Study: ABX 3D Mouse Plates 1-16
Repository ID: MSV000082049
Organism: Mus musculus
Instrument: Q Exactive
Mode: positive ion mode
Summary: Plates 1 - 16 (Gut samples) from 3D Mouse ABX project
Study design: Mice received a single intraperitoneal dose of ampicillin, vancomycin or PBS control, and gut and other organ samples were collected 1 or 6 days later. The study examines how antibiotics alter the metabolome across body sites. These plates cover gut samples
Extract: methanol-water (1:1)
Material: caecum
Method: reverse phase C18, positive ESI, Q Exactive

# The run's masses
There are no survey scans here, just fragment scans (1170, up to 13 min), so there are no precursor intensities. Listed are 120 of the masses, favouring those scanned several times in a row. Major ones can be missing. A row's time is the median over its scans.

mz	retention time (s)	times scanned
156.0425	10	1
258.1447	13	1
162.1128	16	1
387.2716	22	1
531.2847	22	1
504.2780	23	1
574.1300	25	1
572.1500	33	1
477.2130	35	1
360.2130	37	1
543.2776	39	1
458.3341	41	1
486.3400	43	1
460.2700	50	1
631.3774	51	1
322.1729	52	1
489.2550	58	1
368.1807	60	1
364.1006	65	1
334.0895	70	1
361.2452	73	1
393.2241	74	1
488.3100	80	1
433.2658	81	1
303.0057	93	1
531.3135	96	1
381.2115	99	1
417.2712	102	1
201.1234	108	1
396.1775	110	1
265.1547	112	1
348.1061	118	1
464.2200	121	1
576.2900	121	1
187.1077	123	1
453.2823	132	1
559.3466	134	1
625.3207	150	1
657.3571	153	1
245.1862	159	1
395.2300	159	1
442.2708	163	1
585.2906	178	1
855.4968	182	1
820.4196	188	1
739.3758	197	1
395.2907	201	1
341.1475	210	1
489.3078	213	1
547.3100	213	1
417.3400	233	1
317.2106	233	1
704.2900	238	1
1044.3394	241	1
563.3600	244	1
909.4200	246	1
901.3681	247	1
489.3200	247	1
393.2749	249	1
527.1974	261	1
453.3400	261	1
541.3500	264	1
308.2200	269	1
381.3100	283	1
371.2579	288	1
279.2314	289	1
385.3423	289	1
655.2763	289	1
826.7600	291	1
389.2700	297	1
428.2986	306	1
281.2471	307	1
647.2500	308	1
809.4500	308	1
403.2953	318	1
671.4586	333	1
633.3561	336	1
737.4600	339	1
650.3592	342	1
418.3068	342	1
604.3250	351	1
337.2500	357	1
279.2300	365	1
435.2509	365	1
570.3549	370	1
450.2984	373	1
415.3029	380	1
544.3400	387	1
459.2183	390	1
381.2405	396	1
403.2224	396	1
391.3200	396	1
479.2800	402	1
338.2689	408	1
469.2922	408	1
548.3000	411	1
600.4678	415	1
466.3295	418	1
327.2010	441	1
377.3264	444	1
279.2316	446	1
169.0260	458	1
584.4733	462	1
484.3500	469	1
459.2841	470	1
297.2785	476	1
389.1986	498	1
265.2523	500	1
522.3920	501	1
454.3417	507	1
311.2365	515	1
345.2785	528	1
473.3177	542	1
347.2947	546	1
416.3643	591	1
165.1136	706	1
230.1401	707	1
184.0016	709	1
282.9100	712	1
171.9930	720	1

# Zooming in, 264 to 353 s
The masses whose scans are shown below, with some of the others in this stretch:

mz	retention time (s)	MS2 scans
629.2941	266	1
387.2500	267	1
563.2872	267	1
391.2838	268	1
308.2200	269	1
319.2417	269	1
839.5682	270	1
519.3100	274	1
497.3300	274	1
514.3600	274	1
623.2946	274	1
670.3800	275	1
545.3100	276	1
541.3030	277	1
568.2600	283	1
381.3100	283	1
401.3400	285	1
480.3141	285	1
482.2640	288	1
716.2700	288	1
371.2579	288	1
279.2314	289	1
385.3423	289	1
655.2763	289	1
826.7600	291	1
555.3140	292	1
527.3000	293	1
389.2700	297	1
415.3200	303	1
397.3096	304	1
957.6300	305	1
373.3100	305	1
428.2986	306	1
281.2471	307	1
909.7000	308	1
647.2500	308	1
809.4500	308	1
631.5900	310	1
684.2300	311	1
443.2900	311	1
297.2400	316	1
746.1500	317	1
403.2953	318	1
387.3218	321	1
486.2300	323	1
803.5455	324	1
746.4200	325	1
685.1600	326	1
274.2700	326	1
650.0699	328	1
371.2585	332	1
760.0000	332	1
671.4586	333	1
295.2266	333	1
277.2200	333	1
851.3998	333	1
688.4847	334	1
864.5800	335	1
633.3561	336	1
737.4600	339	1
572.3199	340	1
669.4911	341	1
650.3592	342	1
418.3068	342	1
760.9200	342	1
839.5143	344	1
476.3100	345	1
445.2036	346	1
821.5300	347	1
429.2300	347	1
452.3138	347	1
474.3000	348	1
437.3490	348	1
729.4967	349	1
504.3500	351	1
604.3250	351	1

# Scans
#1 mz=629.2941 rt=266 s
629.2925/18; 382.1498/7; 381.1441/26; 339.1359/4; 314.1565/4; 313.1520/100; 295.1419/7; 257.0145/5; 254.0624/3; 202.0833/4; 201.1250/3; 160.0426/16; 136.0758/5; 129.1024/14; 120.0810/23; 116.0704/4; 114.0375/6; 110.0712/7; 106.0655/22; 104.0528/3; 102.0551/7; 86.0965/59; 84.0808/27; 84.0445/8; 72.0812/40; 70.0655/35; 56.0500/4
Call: Ion C33H42N4NaO7+, likely [M+Na]+ of C33H42N4O7; structure open. Another ion of the same compound would help confirm this. Estimated probability 0.86.
Peak formulas, by exact mass:
- 56.0500: C3H6N+
- 70.0655: C4H8N+
- 72.0812: C4H10N+
- 84.0445: C4H6NO+
- 84.0808: C5H10N+
- 86.0965: C5H12N+
- 102.0551: C4H8NO2+
- 106.0655: C7H8N+
- 110.0712: C5H8N3+
- 120.0810: C8H10N+
- 136.0758: C8H10NO+
- 629.2925: C33H42N4NaO7+ (precursor)

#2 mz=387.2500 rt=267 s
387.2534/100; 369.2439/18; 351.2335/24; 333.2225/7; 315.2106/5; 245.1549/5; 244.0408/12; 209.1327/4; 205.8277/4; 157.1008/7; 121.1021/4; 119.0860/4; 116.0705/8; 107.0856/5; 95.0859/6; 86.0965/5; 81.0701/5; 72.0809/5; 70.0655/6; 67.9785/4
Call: By mass alone: 157.1008 C12H13+, 121.1021 C9H13+, 119.0860 C9H11+, 116.0705 C5H10NO2+, 107.0856 C8H11+, 95.0859 C7H11+, 86.0965 C5H12N+, 81.0701 C6H9+, 72.0809 C4H10N+, 70.0655 C4H8N+. Commonly read as 86.0965 (leucine or isoleucine immonium), 70.0655 (proline immonium), though other structures fit.

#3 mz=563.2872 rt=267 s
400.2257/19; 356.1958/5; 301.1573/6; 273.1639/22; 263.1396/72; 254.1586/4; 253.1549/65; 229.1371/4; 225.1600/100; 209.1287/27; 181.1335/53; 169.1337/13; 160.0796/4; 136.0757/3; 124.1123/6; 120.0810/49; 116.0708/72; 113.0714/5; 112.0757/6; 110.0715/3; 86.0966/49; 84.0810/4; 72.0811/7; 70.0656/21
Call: Ion C28H43N4O6S+, likely [M+H]+ of C28H42N4O6S; structure open. Estimated probability 0.86.
Peak formulas, by exact mass:
- 70.0656: C4H8N+
- 72.0811: C4H10N+
- 84.0810: C5H10N+
- 86.0966: C5H12N+
- 112.0757: C6H10NO+
- 113.0714: C5H9N2O+
- 116.0708: C5H10NO2+
- 120.0810: C8H10N+
- 124.1123: C8H14N+
- 160.0796: C7H14NOS+
- 169.1337: C9H17N2O+
- 181.1335: C10H17N2O+
- 209.1287: C11H17N2O2+
- 225.1600: C12H21N2O2+
- 253.1549: C13H21N2O3+
- 263.1396: C14H19N2O3+
- 301.1573: C14H25N2O3S+
- 356.1958: C20H26N3O3+

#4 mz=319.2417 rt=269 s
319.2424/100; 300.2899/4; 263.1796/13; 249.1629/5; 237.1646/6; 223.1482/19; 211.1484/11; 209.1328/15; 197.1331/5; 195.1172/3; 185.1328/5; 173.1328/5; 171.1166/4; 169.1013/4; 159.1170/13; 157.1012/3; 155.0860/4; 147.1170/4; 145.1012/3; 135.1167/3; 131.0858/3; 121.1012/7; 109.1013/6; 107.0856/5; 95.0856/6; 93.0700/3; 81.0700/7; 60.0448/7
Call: Best ion formula, uncertain: C24H31+. A better scan would help confirm this. Estimated probability 0.74.
Peak formulas, by exact mass:
- 81.0700: C6H9+
- 93.0700: C7H9+
- 95.0856: C7H11+
- 107.0856: C8H11+
- 109.1013: C8H13+
- 121.1012: C9H13+
- 131.0858: C10H11+
- 135.1167: C10H15+
- 145.1012: C11H13+
- 147.1170: C11H15+
- 155.0860: C12H11+
- 157.1012: C12H13+
- 159.1170: C12H15+
- 169.1013: C13H13+
- 171.1166: C13H15+
- 173.1328: C13H17+
- 185.1328: C14H17+
- 195.1172: C15H15+
- 197.1331: C15H17+
- 209.1328: C16H17+
- 211.1484: C16H19+
- 223.1482: C17H19+ (loss of C7H12)
- 237.1646: C18H21+ (loss of C6H10)
- 249.1629: C19H21+ (loss of C5H10)
- 263.1796: C20H23+ (loss of C4H8)
- 319.2424: C24H31+ (precursor)

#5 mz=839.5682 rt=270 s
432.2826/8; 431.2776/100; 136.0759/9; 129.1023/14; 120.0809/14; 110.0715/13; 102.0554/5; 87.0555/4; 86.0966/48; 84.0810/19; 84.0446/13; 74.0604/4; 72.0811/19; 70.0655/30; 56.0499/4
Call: By mass alone: 136.0759 C8H10NO+, 120.0809 C8H10N+, 110.0715 C5H8N3+, 86.0966 C5H12N+, 84.0810 C5H10N+, 84.0446 C4H6NO+, 72.0811 C4H10N+, 70.0655 C4H8N+. Commonly read as 86.0966 (leucine or isoleucine immonium), 84.0810 (lysine or pipecolate immonium), 70.0655 (proline immonium), though other structures fit.

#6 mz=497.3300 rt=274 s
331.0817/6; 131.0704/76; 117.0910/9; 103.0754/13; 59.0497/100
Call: Ion C24H49O10+, likely [M+H]+ of C24H48O10; structure open. Estimated probability 0.83.
Peak formulas, by exact mass:
- 59.0497: C3H7O+
- 103.0754: C5H11O2+
- 117.0910: C6H13O2+
- 131.0704: C6H11O3+
Ranked candidates for C24H48O10 [M+H]+:
- CC(O)COC(C)COC(C)COC(C)COC(C)COC(C)COC(C)COC(C)C(=O)O (in silico), p=18%
- CC(O)COC(C)COC(C)COC(C)C(=O)OC(C)COC(C)COC(C)COC(C)CO, p=5%
- CC(O)COC(C)COC(C)COC(C)COC(C)COC(C)COC(C)COCCC(=O)O, p=4%
- not listed, p=73%

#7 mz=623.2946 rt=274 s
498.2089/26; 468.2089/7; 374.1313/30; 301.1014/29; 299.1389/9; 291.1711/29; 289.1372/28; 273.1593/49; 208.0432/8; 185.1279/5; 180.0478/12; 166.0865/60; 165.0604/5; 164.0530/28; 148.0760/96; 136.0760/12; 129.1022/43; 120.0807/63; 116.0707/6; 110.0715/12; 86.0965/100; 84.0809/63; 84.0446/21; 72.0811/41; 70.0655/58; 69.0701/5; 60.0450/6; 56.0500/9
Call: By mass alone: 136.0760 C8H10NO+, 120.0807 C8H10N+, 116.0707 C5H10NO2+, 110.0715 C5H8N3+, 86.0965 C5H12N+, 84.0809 C5H10N+, 84.0446 C4H6NO+, 72.0811 C4H10N+, 70.0655 C4H8N+, 69.0701 C5H9+, 60.0450 C2H6NO+, 56.0500 C3H6N+. Commonly read as 120.0807 (phenylalanine immonium), 86.0965 (leucine or isoleucine immonium), 84.0809 (lysine or pipecolate immonium), though other structures fit.

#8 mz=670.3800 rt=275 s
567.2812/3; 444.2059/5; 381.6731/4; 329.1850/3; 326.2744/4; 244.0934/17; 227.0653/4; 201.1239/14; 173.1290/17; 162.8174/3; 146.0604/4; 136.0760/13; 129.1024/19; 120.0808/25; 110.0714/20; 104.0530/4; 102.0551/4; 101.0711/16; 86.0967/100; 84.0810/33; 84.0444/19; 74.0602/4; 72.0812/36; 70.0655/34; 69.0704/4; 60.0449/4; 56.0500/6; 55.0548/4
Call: Ion C34H56NO12+, likely [M+H]+ of C34H55NO12; structure open. A better scan would help confirm this. Estimated probability 0.87.
Peak formulas, by exact mass:
- 55.0548: C4H7+
- 56.0500: C3H6N+
- 70.0655: C4H8N+
- 72.0812: C4H10N+
- 74.0602: C3H8NO+
- 84.0444: C4H6NO+
- 84.0810: C5H10N+
- 86.0967: C5H12N+
- 120.0808: C8H10N+
- 136.0760: C8H10NO+
- 244.0934: C11H16O6+•
Ranked candidates for C34H55NO12 [M+H]+:
- C[N+](C)(C)CC(CC(=O)[O-])OC(=O)CCCCCCCCCCCCCCc1cc(O)cc(OC2OC(C(=O)O)C(O)C(O)C2O)c1 (in silico), p=18%
- not listed, p=82%

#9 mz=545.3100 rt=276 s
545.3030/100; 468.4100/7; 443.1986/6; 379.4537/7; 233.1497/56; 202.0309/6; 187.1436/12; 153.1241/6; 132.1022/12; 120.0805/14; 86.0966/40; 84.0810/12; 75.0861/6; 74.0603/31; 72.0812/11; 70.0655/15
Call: By mass alone: 132.1022 C6H14NO2+, 120.0805 C8H10N+, 86.0966 C5H12N+, 84.0810 C5H10N+, 74.0603 C3H8NO+, 72.0812 C4H10N+, 70.0655 C4H8N+. Commonly read as 120.0805 (phenylalanine immonium), 86.0966 (leucine or isoleucine immonium), 84.0810 (lysine or pipecolate immonium), though other structures fit.

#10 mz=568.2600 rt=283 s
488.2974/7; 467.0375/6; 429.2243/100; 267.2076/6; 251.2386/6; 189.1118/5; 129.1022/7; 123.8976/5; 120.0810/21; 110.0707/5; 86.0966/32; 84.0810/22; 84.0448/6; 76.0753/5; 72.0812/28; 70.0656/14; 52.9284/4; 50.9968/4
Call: By mass alone: 120.0810 C8H10N+, 110.0707 C5H8N3+, 86.0966 C5H12N+, 84.0810 C5H10N+, 84.0448 C4H6NO+, 76.0753 C3H10NO+, 72.0812 C4H10N+, 70.0656 C4H8N+. Commonly read as 120.0810 (phenylalanine immonium), 86.0966 (leucine or isoleucine immonium), 84.0810 (lysine or pipecolate immonium), though other structures fit.

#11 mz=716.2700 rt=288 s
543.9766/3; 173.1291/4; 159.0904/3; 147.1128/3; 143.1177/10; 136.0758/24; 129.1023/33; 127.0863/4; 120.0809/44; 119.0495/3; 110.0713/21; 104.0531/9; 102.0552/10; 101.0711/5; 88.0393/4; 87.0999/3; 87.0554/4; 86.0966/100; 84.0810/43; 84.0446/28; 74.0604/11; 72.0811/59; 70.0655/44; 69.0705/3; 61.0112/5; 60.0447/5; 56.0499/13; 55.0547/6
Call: By mass alone: 136.0758 C8H10NO+, 120.0809 C8H10N+, 110.0713 C5H8N3+, 102.0552 C4H8NO2+, 86.0966 C5H12N+, 84.0810 C5H10N+, 84.0446 C4H6NO+, 74.0604 C3H8NO+, 72.0811 C4H10N+, 70.0655 C4H8N+, 56.0499 C3H6N+, 55.0547 C4H7+. Commonly read as 136.0758 (tyrosine immonium), 120.0809 (phenylalanine immonium), 110.0713 (histidine immonium), though other structures fit. Ranked ion formulas (unconfirmed): C27H46N3O19+, score 0.23.

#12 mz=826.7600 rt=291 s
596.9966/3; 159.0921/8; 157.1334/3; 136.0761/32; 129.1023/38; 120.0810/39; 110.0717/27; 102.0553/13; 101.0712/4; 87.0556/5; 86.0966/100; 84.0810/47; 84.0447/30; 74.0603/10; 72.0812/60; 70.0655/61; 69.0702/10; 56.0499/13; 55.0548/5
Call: By mass alone: 159.0921 C10H11N2+, 136.0761 C8H10NO+, 120.0810 C8H10N+, 102.0553 C4H8NO2+, 87.0556 C3H7N2O+, 86.0966 C5H12N+, 84.0810 C5H10N+, 84.0447 C4H6NO+, 74.0603 C3H8NO+, 72.0812 C4H10N+, 70.0655 C4H8N+, 69.0702 C5H9+, 56.0499 C3H6N+. Commonly read as 136.0761 (tyrosine immonium), 120.0810 (phenylalanine immonium), 86.0966 (leucine or isoleucine immonium), though other structures fit.

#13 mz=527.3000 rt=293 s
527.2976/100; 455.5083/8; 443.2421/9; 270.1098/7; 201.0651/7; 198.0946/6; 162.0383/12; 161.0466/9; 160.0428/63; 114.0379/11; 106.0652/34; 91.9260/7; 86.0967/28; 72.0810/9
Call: By mass alone: 106.0652 C7H8N+, 86.0967 C5H12N+, 72.0810 C4H10N+. Commonly read as 86.0967 (leucine or isoleucine immonium), though other structures fit.

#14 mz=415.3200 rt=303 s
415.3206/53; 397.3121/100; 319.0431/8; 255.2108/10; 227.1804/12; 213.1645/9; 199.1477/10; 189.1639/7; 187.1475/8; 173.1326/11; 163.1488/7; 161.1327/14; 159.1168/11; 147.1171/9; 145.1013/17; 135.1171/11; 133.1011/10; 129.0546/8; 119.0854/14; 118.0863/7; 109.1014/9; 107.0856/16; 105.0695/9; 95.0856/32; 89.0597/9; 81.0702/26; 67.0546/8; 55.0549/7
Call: [M+H-2H2O]+ of C27H46O5; a weak lead is trihydroxycholestanoic acid, CC(CCCC(C)C1CCC2C3C(O)CC4CC(O)CCC4(C)C3CC(O)C12C)C(=O)O or something close to it. Estimated probability 0.63.
Peak formulas, by exact mass:
- 55.0549: C4H7+
- 67.0546: C5H7+
- 81.0702: C6H9+
- 95.0856: C7H11+
- 105.0695: C8H9+
- 107.0856: C8H11+
- 109.1014: C8H13+
- 119.0854: C9H11+
- 129.0546: C6H9O3+
- 133.1011: C10H13+
- 135.1171: C10H15+
- 145.1013: C11H13+
- 147.1171: C11H15+
- 159.1168: C12H15+
- 161.1327: C12H17+
- 163.1488: C12H19+
- 173.1326: C13H17+
- 187.1475: C14H19+
- 189.1639: C14H21+
- 199.1477: C15H19+
- 213.1645: C16H21+
- 227.1804: C17H23+
- 255.2108: C19H27+
- 397.3121: C27H41O2+ (loss of H2O)
- 415.3206: C27H43O3+ (precursor)
Ranked candidates for C27H46O5 [M+H-2H2O]+:
- trihydroxycholestanoic acid, CC(CCCC(C)C1CCC2C3C(O)CC4CC(O)CCC4(C)C3CC(O)C12C)C(=O)O, p=16%
- CCC1C(O)C2C(CC(O)C3(C)C(C(C)CC(C)C(=O)O)CCC23)C2(C)CCC(O)CC12, p=3%
- not listed, p=81%

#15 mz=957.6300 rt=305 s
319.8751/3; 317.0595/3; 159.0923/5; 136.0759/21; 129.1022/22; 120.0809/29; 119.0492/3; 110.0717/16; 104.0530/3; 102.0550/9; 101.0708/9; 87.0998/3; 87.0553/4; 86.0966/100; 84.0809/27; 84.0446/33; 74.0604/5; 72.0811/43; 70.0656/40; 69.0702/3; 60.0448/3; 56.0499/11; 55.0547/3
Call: By mass alone: 136.0759 C8H10NO+, 120.0809 C8H10N+, 102.0550 C4H8NO2+, 101.0708 C4H9N2O+, 86.0966 C5H12N+, 84.0809 C5H10N+, 84.0446 C4H6NO+, 72.0811 C4H10N+, 70.0656 C4H8N+, 56.0499 C3H6N+. Commonly read as 136.0759 (tyrosine immonium), 120.0809 (phenylalanine immonium), 86.0966 (leucine or isoleucine immonium), though other structures fit.

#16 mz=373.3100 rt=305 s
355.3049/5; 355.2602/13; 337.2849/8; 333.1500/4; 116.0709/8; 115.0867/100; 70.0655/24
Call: By mass alone: 116.0709 C5H10NO2+, 115.0867 C5H11N2O+, 70.0655 C4H8N+. Commonly read as 70.0655 (proline immonium), though other structures fit.

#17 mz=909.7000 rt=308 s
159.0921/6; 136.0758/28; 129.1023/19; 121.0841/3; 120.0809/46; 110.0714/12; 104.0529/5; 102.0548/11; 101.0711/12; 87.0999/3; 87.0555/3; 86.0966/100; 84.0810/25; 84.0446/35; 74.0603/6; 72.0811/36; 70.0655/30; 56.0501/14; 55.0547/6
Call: By mass alone: 159.0921 C10H11N2+, 136.0758 C8H10NO+, 120.0809 C8H10N+, 110.0714 C5H8N3+, 102.0548 C4H8NO2+, 101.0711 C4H9N2O+, 86.0966 C5H12N+, 84.0810 C5H10N+, 84.0446 C4H6NO+, 74.0603 C3H8NO+, 72.0811 C4H10N+, 70.0655 C4H8N+, 56.0501 C3H6N+, 55.0547 C4H7+. Commonly read as 136.0758 (tyrosine immonium), 120.0809 (phenylalanine immonium), 86.0966 (leucine or isoleucine immonium), though other structures fit.

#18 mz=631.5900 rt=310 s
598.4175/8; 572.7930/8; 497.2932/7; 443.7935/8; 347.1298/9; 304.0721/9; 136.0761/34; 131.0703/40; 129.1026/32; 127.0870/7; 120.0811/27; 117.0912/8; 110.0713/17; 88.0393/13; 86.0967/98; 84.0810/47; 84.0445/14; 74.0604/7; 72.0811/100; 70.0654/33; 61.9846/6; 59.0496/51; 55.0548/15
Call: Ranked ion formulas (unconfirmed): C37H80N2O3P+, score 0.77. If right, neutral C37H79N2O3P, [M+H]+. If C37H80N2O3P+: assigned product ions: 120.0811 C8H10N+, 86.0967 C5H12N+, 84.0810 C5H10N+, 72.0811 C4H10N+, 70.0654 C4H8N+, 55.0548 C4H7+.

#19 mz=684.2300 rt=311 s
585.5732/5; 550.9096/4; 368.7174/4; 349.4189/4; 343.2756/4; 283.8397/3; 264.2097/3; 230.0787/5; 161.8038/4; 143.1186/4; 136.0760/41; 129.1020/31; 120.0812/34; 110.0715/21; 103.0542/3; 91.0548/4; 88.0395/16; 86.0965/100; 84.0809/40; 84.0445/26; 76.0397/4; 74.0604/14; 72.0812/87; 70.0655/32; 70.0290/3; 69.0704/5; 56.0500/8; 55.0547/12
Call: By mass alone: 136.0760 C8H10NO+, 120.0812 C8H10N+, 110.0715 C5H8N3+, 88.0395 C3H6NO2+, 86.0965 C5H12N+, 84.0809 C5H10N+, 84.0445 C4H6NO+, 74.0604 C3H8NO+, 72.0812 C4H10N+, 70.0655 C4H8N+, 56.0500 C3H6N+, 55.0547 C4H7+. Commonly read as 136.0760 (tyrosine immonium), 120.0812 (phenylalanine immonium), 110.0715 (histidine immonium), though other structures fit.

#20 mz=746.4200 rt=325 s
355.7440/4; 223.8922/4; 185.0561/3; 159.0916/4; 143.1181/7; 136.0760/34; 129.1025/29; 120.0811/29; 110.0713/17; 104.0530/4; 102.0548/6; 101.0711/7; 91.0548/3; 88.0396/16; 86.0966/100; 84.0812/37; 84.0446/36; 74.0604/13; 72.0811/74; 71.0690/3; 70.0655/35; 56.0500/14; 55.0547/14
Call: By mass alone: 143.1181 C7H15N2O+, 136.0760 C8H10NO+, 120.0811 C8H10N+, 110.0713 C5H8N3+, 102.0548 C4H8NO2+, 101.0711 C4H9N2O+, 88.0396 C3H6NO2+, 86.0966 C5H12N+, 84.0812 C5H10N+, 84.0446 C4H6NO+, 74.0604 C3H8NO+, 72.0811 C4H10N+, 70.0655 C4H8N+, 56.0500 C3H6N+, 55.0547 C4H7+. Commonly read as 136.0760 (tyrosine immonium), 120.0811 (phenylalanine immonium), 110.0713 (histidine immonium), though other structures fit.

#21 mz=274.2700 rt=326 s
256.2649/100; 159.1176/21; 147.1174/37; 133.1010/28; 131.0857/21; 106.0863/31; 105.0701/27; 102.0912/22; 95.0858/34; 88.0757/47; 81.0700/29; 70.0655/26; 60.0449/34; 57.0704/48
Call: By mass alone: 70.0655 C4H8N+, 60.0449 C2H6NO+, 57.0704 C4H9+. Commonly read as 70.0655 (proline immonium), though other structures fit.

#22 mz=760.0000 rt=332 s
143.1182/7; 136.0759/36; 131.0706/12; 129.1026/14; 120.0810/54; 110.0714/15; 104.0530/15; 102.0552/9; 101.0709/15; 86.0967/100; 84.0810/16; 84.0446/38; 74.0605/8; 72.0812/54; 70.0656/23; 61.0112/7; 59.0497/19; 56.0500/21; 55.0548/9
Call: By mass alone: 143.1182 C7H15N2O+, 136.0759 C8H10NO+, 131.0706 C6H11O3+, 120.0810 C8H10N+, 110.0714 C5H8N3+, 102.0552 C4H8NO2+, 101.0709 C4H9N2O+, 86.0967 C5H12N+, 84.0810 C5H10N+, 84.0446 C4H6NO+, 74.0605 C3H8NO+, 72.0812 C4H10N+, 70.0656 C4H8N+, 59.0497 C3H7O+, 56.0500 C3H6N+, 55.0548 C4H7+. Commonly read as 136.0759 (tyrosine immonium), 120.0810 (phenylalanine immonium), 86.0967 (leucine or isoleucine immonium), though other structures fit.

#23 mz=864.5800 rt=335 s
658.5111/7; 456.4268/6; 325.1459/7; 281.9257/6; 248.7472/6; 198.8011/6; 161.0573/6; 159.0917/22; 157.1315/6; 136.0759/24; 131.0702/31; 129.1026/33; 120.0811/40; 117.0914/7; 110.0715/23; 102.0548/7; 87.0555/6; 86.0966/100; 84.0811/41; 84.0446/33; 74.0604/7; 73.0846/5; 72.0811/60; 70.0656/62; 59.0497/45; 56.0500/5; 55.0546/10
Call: By mass alone: 159.0917 C10H11N2+, 136.0759 C8H10NO+, 120.0811 C8H10N+, 117.0914 C6H13O2+, 110.0715 C5H8N3+, 102.0548 C4H8NO2+, 87.0555 C3H7N2O+, 86.0966 C5H12N+, 84.0811 C5H10N+, 84.0446 C4H6NO+, 74.0604 C3H8NO+, 72.0811 C4H10N+, 70.0656 C4H8N+, 59.0497 C3H7O+, 55.0546 C4H7+. Commonly read as 159.0917 (tryptophan immonium), 136.0759 (tyrosine immonium), 120.0811 (phenylalanine immonium), though other structures fit.

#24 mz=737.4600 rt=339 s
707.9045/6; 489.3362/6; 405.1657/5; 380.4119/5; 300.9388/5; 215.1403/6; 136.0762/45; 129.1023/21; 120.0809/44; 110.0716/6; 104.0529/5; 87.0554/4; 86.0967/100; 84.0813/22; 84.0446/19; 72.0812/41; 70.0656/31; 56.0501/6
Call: Best ion formula, uncertain: C40H61N6O7+. Estimated probability 0.56.
Peak formulas, by exact mass:
- 56.0501: C3H6N+
- 70.0656: C4H8N+
- 72.0812: C4H10N+
- 84.0446: C4H6NO+
- 84.0813: C5H10N+
- 86.0967: C5H12N+
- 87.0554: C3H7N2O+
- 110.0716: C5H8N3+
- 120.0809: C8H10N+
- 136.0762: C8H10NO+
- 215.1403: C10H19N2O3+

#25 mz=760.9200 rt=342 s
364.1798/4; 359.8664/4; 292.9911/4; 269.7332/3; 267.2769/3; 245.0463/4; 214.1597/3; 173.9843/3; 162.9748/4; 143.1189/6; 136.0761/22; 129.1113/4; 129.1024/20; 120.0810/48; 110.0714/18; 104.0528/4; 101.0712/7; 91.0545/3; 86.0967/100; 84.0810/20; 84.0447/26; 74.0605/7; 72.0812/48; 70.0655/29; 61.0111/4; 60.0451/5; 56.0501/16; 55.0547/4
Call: By mass alone: 143.1189 C7H15N2O+, 136.0761 C8H10NO+, 120.0810 C8H10N+, 110.0714 C5H8N3+, 101.0712 C4H9N2O+, 86.0967 C5H12N+, 84.0810 C5H10N+, 84.0447 C4H6NO+, 74.0605 C3H8NO+, 72.0812 C4H10N+, 70.0655 C4H8N+, 60.0451 C2H6NO+, 56.0501 C3H6N+. Commonly read as 136.0761 (tyrosine immonium), 120.0810 (phenylalanine immonium), 110.0714 (histidine immonium), though other structures fit.

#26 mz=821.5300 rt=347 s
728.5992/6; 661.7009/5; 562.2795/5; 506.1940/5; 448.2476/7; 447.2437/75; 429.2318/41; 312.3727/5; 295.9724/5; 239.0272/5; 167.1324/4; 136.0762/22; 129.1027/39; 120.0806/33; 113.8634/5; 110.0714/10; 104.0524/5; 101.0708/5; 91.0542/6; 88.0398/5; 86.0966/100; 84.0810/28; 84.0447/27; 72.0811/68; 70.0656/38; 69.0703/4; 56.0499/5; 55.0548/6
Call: By mass alone: 136.0762 C8H10NO+, 120.0806 C8H10N+, 110.0714 C5H8N3+, 91.0542 C7H7+, 88.0398 C3H6NO2+, 86.0966 C5H12N+, 84.0810 C5H10N+, 84.0447 C4H6NO+, 72.0811 C4H10N+, 70.0656 C4H8N+, 55.0548 C4H7+. Commonly read as 136.0762 (tyrosine immonium), 120.0806 (phenylalanine immonium), 86.0966 (leucine or isoleucine immonium), though other structures fit.

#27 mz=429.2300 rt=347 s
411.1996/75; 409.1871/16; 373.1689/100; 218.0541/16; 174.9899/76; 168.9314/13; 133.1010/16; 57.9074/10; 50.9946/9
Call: Losses from the precursor: C4H8 to 373.1689. By mass alone: 133.1010 C10H13+.

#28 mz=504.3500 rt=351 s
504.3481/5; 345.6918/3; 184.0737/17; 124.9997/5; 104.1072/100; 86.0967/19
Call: By mass alone: 104.1072 C5H14NO+, 86.0967 C5H12N+. Commonly read as 104.1072 (choline), though other structures fit. Ranked ion formulas (unconfirmed): C24H51NNaO8+, score 0.11.

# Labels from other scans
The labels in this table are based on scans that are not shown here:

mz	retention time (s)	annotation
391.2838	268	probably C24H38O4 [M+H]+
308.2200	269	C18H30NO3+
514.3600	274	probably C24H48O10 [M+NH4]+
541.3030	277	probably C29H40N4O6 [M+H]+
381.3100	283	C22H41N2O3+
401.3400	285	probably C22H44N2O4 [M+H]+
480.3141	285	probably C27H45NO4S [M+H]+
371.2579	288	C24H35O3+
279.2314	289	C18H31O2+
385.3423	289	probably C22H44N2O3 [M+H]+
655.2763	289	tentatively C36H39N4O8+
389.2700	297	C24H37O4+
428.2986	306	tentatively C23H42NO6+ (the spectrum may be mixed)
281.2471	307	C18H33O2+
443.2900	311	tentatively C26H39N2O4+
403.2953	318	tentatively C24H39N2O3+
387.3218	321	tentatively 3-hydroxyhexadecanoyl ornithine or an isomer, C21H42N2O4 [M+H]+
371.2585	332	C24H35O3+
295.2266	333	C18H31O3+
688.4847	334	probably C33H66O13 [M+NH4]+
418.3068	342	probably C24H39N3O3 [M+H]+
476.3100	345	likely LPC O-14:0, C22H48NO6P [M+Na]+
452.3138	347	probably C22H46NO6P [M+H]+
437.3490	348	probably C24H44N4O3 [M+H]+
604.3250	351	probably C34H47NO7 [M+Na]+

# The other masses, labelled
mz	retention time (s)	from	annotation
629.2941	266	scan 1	probably C33H42N4O7 [M+Na]+
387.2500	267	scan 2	unassigned
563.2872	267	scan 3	probably C28H42N4O6S [M+H]+
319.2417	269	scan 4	tentatively C24H31+
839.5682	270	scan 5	unassigned
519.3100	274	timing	probably [M+Na]+ of the molecule that gives 497.3300 (C24H48O10)
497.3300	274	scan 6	probably C24H48O10 [M+H]+
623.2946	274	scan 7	unassigned
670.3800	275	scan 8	probably C34H55NO12 [M+H]+
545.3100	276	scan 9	unassigned
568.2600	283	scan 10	unassigned
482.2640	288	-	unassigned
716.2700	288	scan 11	unassigned
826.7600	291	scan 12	unassigned
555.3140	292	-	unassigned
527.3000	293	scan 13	unassigned
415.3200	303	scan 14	tentatively trihydroxycholestanoic acid or an isomer, C27H46O5 [M+H-2H2O]+
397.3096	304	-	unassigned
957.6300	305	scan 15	unassigned
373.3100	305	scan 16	unassigned
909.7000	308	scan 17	unassigned
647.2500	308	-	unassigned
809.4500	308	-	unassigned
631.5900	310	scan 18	unassigned
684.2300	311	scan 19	unassigned
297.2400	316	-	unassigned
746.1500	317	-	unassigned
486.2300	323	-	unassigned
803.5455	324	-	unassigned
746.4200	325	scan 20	unassigned
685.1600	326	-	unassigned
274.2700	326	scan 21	unassigned
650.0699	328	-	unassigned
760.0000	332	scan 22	unassigned
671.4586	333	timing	probably [M+H]+ of the molecule that gives 688.4847 (C33H66O13)
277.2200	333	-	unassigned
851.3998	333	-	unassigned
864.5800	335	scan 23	unassigned
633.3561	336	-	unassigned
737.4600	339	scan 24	tentatively C40H61N6O7+
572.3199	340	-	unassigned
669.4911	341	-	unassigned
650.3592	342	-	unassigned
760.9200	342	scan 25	unassigned
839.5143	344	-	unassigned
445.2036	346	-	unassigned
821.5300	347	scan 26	unassigned
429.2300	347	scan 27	unassigned
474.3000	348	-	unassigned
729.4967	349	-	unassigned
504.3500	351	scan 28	unassigned

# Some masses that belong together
- At 274 s, 2 masses probably come from one molecule, C24H48O10: 497.3300 [M+H]+ and 519.3100 [M+Na]+.
- At 334 s, 2 masses probably come from one molecule, C33H66O13: 688.4847 [M+NH4]+ and 671.4586 [M+H]+.